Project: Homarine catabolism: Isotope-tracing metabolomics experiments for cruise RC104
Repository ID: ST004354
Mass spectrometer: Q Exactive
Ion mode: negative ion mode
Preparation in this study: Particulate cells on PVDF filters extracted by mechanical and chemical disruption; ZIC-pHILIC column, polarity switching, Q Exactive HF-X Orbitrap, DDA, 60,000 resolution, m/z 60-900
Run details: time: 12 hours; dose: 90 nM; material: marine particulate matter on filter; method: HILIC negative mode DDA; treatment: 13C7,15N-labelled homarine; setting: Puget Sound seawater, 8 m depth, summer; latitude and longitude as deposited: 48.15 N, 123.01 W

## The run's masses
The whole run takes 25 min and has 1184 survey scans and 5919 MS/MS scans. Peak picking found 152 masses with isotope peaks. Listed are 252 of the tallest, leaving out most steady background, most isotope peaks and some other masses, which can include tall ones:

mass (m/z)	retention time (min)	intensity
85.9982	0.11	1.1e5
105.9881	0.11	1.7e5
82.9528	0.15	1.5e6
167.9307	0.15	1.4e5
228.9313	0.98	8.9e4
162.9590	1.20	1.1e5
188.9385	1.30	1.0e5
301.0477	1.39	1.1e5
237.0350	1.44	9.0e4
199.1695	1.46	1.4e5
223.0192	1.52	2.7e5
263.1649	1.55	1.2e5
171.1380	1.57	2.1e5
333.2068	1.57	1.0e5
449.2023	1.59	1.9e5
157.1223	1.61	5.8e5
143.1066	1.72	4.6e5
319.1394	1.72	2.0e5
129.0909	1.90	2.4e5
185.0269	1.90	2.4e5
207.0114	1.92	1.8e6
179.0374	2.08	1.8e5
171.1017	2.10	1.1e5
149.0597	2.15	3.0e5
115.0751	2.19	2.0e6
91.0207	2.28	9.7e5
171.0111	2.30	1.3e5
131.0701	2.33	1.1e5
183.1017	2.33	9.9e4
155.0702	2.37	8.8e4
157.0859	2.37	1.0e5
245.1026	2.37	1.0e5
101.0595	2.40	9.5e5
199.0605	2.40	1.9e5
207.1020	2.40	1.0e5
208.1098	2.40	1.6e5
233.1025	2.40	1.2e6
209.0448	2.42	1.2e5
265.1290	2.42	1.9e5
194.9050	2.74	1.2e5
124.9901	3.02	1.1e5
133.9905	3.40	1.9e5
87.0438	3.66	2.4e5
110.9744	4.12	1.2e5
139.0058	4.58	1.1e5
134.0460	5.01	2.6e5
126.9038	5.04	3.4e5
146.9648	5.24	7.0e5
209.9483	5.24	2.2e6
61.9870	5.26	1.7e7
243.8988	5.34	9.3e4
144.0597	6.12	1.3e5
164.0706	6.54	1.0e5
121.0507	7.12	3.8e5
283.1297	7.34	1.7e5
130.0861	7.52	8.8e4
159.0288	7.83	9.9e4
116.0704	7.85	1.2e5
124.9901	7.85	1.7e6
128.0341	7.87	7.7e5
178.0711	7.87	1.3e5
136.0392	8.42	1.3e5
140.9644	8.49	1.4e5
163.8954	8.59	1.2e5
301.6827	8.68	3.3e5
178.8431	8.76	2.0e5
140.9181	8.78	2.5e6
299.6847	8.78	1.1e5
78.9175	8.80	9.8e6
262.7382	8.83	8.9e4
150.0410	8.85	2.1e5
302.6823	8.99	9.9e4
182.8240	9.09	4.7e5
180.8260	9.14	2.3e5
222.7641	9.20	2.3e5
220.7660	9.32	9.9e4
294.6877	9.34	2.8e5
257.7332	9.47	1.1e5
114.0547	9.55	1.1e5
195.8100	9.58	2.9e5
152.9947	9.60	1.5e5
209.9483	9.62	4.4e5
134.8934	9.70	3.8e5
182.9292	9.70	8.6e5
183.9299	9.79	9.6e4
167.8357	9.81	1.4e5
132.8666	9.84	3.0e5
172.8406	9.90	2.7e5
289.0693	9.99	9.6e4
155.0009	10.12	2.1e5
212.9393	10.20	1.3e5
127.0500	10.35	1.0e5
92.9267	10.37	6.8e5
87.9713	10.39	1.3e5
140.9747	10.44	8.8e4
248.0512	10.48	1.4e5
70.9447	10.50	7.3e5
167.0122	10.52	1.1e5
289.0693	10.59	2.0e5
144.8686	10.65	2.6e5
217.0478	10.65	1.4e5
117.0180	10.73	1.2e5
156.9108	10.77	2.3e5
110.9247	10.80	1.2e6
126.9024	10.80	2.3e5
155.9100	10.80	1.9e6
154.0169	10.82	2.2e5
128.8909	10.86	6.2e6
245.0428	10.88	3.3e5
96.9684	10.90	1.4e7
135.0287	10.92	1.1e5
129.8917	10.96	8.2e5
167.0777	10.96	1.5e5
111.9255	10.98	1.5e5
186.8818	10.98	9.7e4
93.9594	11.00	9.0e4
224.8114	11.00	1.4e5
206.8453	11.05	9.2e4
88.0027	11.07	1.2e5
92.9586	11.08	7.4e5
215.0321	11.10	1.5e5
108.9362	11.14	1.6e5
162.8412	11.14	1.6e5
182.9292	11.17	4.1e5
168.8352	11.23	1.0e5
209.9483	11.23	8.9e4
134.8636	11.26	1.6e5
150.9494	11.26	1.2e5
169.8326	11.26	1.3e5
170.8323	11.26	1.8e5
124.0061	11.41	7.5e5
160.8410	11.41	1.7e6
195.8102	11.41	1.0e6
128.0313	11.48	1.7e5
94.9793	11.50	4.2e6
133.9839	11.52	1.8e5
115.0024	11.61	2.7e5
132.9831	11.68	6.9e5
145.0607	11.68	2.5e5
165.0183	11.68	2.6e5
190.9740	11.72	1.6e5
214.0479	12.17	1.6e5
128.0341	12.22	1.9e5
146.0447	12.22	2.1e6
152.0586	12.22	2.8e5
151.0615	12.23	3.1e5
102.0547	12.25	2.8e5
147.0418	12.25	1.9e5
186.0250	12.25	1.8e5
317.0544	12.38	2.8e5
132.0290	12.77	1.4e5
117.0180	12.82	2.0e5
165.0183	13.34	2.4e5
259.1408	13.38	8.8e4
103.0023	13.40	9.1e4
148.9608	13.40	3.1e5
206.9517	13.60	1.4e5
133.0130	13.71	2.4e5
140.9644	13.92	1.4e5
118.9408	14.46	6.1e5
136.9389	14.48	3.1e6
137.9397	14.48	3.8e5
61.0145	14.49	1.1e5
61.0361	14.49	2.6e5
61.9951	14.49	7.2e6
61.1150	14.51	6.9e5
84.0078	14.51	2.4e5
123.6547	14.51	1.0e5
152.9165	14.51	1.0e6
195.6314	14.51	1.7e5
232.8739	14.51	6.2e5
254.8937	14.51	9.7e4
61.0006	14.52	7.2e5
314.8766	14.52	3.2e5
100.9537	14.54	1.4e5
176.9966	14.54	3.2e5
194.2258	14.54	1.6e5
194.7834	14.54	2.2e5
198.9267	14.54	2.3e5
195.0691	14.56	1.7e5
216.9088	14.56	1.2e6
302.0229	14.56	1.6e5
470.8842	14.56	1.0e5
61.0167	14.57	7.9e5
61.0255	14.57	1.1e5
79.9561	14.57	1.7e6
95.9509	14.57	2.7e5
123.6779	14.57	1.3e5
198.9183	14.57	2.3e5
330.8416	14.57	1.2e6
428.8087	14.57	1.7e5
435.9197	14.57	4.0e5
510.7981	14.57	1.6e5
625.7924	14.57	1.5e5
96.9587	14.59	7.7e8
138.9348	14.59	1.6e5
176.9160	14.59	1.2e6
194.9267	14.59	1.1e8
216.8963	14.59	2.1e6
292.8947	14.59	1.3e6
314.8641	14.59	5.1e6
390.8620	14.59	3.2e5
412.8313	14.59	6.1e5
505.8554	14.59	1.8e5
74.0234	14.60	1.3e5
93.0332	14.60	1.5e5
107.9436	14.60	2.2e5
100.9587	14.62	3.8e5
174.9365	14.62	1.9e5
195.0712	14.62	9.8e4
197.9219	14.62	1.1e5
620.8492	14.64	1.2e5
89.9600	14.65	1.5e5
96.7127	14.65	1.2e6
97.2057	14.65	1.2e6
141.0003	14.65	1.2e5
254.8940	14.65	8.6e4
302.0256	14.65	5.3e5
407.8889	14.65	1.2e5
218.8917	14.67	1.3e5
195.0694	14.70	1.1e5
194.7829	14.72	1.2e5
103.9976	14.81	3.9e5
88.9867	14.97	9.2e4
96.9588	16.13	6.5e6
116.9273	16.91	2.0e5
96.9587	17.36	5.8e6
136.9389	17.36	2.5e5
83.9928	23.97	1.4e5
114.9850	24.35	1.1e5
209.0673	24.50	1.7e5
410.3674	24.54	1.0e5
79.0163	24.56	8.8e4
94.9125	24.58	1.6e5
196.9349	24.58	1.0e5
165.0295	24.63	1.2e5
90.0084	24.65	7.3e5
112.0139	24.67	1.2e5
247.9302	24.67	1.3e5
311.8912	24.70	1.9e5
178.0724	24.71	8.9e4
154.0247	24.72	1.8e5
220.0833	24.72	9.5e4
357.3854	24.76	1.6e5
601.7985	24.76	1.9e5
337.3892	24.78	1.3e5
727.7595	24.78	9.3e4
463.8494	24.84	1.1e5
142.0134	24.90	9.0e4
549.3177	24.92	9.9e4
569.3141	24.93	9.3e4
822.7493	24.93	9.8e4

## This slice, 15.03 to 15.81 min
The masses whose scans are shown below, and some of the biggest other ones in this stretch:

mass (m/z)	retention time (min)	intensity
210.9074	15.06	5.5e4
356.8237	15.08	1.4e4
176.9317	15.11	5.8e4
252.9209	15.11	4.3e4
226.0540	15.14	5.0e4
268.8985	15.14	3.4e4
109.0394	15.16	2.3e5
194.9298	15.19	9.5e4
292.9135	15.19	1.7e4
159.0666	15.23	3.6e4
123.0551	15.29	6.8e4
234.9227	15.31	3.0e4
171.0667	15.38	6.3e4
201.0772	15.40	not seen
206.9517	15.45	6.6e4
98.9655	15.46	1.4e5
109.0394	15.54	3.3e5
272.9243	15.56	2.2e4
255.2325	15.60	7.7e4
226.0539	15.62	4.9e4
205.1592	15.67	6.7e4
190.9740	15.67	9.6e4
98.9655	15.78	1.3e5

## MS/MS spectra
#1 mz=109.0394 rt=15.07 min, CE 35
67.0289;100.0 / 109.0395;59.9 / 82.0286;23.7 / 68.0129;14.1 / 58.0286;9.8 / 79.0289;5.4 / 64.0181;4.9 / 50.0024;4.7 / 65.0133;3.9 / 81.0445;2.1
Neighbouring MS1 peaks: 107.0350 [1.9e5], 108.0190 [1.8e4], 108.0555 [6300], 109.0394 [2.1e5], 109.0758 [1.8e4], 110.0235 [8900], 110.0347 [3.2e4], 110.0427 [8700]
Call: Precursor loses HCN to 82.0286, C2H2O to 67.0289. Formula: undetermined. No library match.

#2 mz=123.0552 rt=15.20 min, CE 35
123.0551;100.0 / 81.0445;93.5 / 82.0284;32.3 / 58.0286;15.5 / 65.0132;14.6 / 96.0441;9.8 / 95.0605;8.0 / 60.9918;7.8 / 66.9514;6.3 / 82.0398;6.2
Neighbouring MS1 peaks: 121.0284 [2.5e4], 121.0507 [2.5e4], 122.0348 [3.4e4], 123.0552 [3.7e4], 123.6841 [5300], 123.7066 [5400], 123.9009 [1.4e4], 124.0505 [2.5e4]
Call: Precursor loses HCN to 96.0441, C2H2O to 81.0445. Formula: undetermined. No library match.

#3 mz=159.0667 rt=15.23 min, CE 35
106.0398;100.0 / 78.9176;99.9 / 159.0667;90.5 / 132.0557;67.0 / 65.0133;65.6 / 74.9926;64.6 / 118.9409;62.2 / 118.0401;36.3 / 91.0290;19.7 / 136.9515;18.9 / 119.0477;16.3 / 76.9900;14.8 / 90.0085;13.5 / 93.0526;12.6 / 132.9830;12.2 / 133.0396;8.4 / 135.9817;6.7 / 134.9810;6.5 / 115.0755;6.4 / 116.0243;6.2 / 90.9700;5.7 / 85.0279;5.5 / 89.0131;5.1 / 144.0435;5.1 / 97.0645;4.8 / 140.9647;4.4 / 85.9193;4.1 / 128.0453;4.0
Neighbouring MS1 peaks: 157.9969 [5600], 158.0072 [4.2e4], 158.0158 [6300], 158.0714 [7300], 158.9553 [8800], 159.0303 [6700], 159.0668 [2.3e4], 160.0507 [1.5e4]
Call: Ion formula probably C8H7N4-. The call may need more than this one scan.

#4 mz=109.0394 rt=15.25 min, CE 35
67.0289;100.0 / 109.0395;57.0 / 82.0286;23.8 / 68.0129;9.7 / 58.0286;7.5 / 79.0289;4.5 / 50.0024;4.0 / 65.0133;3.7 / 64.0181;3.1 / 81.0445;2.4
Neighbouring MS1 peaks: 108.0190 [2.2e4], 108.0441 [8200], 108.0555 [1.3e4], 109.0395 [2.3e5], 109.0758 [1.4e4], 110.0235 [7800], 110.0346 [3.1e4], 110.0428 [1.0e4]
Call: Precursor loses HCN to 82.0286, C2H2O to 67.0289. Formula: undetermined. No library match.

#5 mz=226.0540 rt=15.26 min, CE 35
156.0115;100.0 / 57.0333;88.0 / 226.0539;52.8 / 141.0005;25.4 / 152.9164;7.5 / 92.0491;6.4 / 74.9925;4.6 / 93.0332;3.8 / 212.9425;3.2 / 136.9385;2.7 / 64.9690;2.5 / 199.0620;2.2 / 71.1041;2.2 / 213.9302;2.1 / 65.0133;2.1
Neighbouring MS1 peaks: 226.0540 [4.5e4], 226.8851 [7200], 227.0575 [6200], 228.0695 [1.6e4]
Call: Ion formula probably C10H12NO3S-. The call may need more than this one scan.

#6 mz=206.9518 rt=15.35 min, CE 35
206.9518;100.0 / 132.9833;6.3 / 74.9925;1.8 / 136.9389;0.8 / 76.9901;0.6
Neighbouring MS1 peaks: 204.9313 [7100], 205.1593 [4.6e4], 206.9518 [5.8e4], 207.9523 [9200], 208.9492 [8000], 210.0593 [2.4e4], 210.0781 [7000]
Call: Likely inorganic or metal-containing ion.

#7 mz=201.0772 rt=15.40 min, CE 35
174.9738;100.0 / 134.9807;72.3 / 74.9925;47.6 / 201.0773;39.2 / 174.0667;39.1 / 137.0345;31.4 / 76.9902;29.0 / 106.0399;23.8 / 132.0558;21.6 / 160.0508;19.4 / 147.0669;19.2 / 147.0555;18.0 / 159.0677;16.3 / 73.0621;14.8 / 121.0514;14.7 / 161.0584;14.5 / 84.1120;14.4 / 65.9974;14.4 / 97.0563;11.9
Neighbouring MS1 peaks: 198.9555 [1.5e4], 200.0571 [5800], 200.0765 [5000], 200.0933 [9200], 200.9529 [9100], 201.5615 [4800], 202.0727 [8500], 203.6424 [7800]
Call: Precursor loses HCN to 174.0667, C2H2O to 159.0677. Fragments with one fitting formula: 159.0677 C8H7N4-, 147.0669 C6H11O4-. Formula: undetermined. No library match.

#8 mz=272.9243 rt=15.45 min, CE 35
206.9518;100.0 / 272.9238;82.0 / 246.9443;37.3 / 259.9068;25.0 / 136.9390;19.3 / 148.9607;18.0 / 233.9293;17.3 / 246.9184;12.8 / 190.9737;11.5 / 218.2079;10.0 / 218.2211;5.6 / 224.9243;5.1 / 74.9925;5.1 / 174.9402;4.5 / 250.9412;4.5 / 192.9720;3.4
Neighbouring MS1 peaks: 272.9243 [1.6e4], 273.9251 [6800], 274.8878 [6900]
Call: Likely inorganic or metal-containing ion.

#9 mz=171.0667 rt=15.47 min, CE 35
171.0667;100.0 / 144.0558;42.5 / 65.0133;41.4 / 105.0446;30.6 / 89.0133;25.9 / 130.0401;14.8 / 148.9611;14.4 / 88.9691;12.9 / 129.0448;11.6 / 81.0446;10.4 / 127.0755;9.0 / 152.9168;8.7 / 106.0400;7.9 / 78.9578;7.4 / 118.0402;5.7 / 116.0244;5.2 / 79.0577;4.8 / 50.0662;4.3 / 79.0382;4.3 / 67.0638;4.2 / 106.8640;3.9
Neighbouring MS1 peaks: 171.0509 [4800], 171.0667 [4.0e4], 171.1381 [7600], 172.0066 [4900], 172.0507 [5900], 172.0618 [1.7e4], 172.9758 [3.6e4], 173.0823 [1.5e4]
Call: Ion formula probably C9H7N4-. The call may need more than this one scan.

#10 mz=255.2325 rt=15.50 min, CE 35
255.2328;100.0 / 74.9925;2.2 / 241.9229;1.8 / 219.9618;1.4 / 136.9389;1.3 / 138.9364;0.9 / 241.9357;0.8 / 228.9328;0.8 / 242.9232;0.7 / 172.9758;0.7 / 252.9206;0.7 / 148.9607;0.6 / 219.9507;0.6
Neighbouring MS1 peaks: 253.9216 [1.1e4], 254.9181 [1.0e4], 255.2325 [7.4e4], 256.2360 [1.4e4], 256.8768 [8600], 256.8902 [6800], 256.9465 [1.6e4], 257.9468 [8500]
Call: Ion formula probably C16H31O2-.

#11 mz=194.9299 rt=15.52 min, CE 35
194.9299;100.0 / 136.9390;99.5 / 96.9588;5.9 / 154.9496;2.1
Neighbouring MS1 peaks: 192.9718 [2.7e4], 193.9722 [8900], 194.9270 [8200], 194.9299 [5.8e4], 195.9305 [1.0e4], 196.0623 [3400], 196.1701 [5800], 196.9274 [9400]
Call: Likely inorganic or metal-containing ion.

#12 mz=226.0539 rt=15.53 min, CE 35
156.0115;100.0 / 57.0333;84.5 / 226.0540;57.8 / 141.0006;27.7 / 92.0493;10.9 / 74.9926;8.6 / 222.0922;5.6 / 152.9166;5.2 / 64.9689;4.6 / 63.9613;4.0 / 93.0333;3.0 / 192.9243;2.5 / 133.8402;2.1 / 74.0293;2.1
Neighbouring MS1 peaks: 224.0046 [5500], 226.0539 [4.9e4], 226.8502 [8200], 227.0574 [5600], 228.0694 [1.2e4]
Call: Ion formula probably C10H12NO3S-. The call may need more than this one scan.

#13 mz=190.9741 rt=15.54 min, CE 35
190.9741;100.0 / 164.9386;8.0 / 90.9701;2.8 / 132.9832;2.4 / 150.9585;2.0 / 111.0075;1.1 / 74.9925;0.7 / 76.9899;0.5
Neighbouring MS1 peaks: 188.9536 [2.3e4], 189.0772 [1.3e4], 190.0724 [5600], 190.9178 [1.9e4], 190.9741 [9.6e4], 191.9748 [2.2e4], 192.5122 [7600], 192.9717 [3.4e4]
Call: Ion formula probably C8H3N2S2-.

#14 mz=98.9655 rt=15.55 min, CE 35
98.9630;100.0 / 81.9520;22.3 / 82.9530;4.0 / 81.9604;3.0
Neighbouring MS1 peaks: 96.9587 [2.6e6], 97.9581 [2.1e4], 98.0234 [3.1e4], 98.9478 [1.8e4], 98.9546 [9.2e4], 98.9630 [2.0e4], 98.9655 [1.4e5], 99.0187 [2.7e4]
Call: Likely inorganic or metal-containing ion. The spectrum may be mixed.

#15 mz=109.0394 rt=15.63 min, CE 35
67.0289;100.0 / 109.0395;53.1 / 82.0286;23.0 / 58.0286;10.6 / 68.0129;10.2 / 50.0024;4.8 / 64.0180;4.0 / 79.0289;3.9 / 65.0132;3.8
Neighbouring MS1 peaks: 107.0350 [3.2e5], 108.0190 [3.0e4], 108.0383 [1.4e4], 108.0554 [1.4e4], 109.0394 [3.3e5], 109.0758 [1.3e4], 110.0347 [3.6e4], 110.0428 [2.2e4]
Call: Precursor loses HCN to 82.0286, C2H2O to 67.0289. Formula: undetermined. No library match.

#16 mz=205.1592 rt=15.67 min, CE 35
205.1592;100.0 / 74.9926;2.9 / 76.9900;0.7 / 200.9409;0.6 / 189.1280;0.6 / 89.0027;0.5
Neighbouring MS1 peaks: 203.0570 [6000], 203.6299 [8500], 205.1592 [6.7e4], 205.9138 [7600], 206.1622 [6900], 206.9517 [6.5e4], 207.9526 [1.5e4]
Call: Ion formula probably C14H21O-. A better scan would help confirm this.

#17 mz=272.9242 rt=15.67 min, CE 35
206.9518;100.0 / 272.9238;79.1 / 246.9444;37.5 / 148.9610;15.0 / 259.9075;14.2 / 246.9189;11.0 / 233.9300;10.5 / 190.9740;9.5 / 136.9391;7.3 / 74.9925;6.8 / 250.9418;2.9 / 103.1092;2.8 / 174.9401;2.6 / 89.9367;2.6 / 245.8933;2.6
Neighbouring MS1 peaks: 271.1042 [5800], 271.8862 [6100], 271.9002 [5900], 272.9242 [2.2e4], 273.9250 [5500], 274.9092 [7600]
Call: Likely inorganic or metal-containing ion.

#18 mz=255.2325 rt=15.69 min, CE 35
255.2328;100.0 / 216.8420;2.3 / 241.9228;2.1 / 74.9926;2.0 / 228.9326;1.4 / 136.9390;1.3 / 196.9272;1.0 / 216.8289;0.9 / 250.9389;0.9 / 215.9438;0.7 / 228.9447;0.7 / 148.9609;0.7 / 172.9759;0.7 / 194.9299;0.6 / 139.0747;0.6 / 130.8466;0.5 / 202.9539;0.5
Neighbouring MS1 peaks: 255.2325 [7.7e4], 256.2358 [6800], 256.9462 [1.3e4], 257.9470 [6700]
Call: Ion formula probably C16H31O2-.

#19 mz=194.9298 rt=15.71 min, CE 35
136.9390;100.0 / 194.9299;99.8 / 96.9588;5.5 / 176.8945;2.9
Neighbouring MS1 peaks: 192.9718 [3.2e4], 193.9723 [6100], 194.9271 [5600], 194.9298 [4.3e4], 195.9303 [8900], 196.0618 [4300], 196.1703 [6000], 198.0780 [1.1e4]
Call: Likely inorganic or metal-containing ion.

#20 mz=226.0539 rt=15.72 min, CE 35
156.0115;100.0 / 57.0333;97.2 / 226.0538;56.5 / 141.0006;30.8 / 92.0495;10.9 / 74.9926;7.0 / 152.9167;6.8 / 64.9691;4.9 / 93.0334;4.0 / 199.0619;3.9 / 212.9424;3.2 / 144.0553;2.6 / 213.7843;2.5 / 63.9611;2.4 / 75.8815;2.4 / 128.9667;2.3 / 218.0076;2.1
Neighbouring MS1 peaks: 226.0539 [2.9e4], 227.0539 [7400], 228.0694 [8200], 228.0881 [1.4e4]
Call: Ion formula probably C10H12NO3S-. The call may need more than this one scan.

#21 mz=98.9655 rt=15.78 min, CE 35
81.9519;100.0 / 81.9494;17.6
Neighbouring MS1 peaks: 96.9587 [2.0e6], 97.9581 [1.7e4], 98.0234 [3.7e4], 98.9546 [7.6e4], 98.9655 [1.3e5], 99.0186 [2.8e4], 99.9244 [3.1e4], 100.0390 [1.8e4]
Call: Likely inorganic or metal-containing ion. A better scan would help confirm this. The spectrum may be mixed.

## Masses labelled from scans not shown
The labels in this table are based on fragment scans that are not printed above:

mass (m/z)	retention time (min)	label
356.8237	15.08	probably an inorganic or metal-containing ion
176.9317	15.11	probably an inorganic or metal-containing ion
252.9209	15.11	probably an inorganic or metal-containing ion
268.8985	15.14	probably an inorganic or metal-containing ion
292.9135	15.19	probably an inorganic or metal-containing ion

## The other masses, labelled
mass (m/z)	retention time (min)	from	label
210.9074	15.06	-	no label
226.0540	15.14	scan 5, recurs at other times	tentatively C10H12NO3S- (perhaps background, or a peak's tail)
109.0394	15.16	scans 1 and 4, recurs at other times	no label (perhaps background, or a peak's tail)
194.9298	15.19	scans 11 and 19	probably an inorganic or metal-containing ion
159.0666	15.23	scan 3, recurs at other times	tentatively C8H7N4- (perhaps background, or a peak's tail)
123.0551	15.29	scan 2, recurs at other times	no label (perhaps background, or a peak's tail)
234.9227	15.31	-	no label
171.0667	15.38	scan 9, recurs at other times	tentatively C9H7N4- (perhaps background, or a peak's tail)
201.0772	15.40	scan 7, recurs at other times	no label (perhaps background, or a peak's tail)
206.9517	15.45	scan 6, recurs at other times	probably an inorganic or metal-containing ion (perhaps background, or a peak's tail)
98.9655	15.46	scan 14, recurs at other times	probably an inorganic or metal-containing ion (perhaps background, or a peak's tail)
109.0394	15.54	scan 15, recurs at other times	no label (perhaps background, or a peak's tail)
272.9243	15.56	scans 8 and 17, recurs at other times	probably an inorganic or metal-containing ion (perhaps background, or a peak's tail)
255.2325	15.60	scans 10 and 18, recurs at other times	tentatively C16H31O2- (perhaps background, or a peak's tail)
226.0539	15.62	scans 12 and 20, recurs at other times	tentatively C10H12NO3S- (perhaps background, or a peak's tail)
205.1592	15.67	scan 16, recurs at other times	tentatively C14H21O- (perhaps background, or a peak's tail)
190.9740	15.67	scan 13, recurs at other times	tentatively C8H3N2S2- (perhaps background, or a peak's tail)
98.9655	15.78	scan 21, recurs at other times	probably an inorganic or metal-containing ion (perhaps background, or a peak's tail)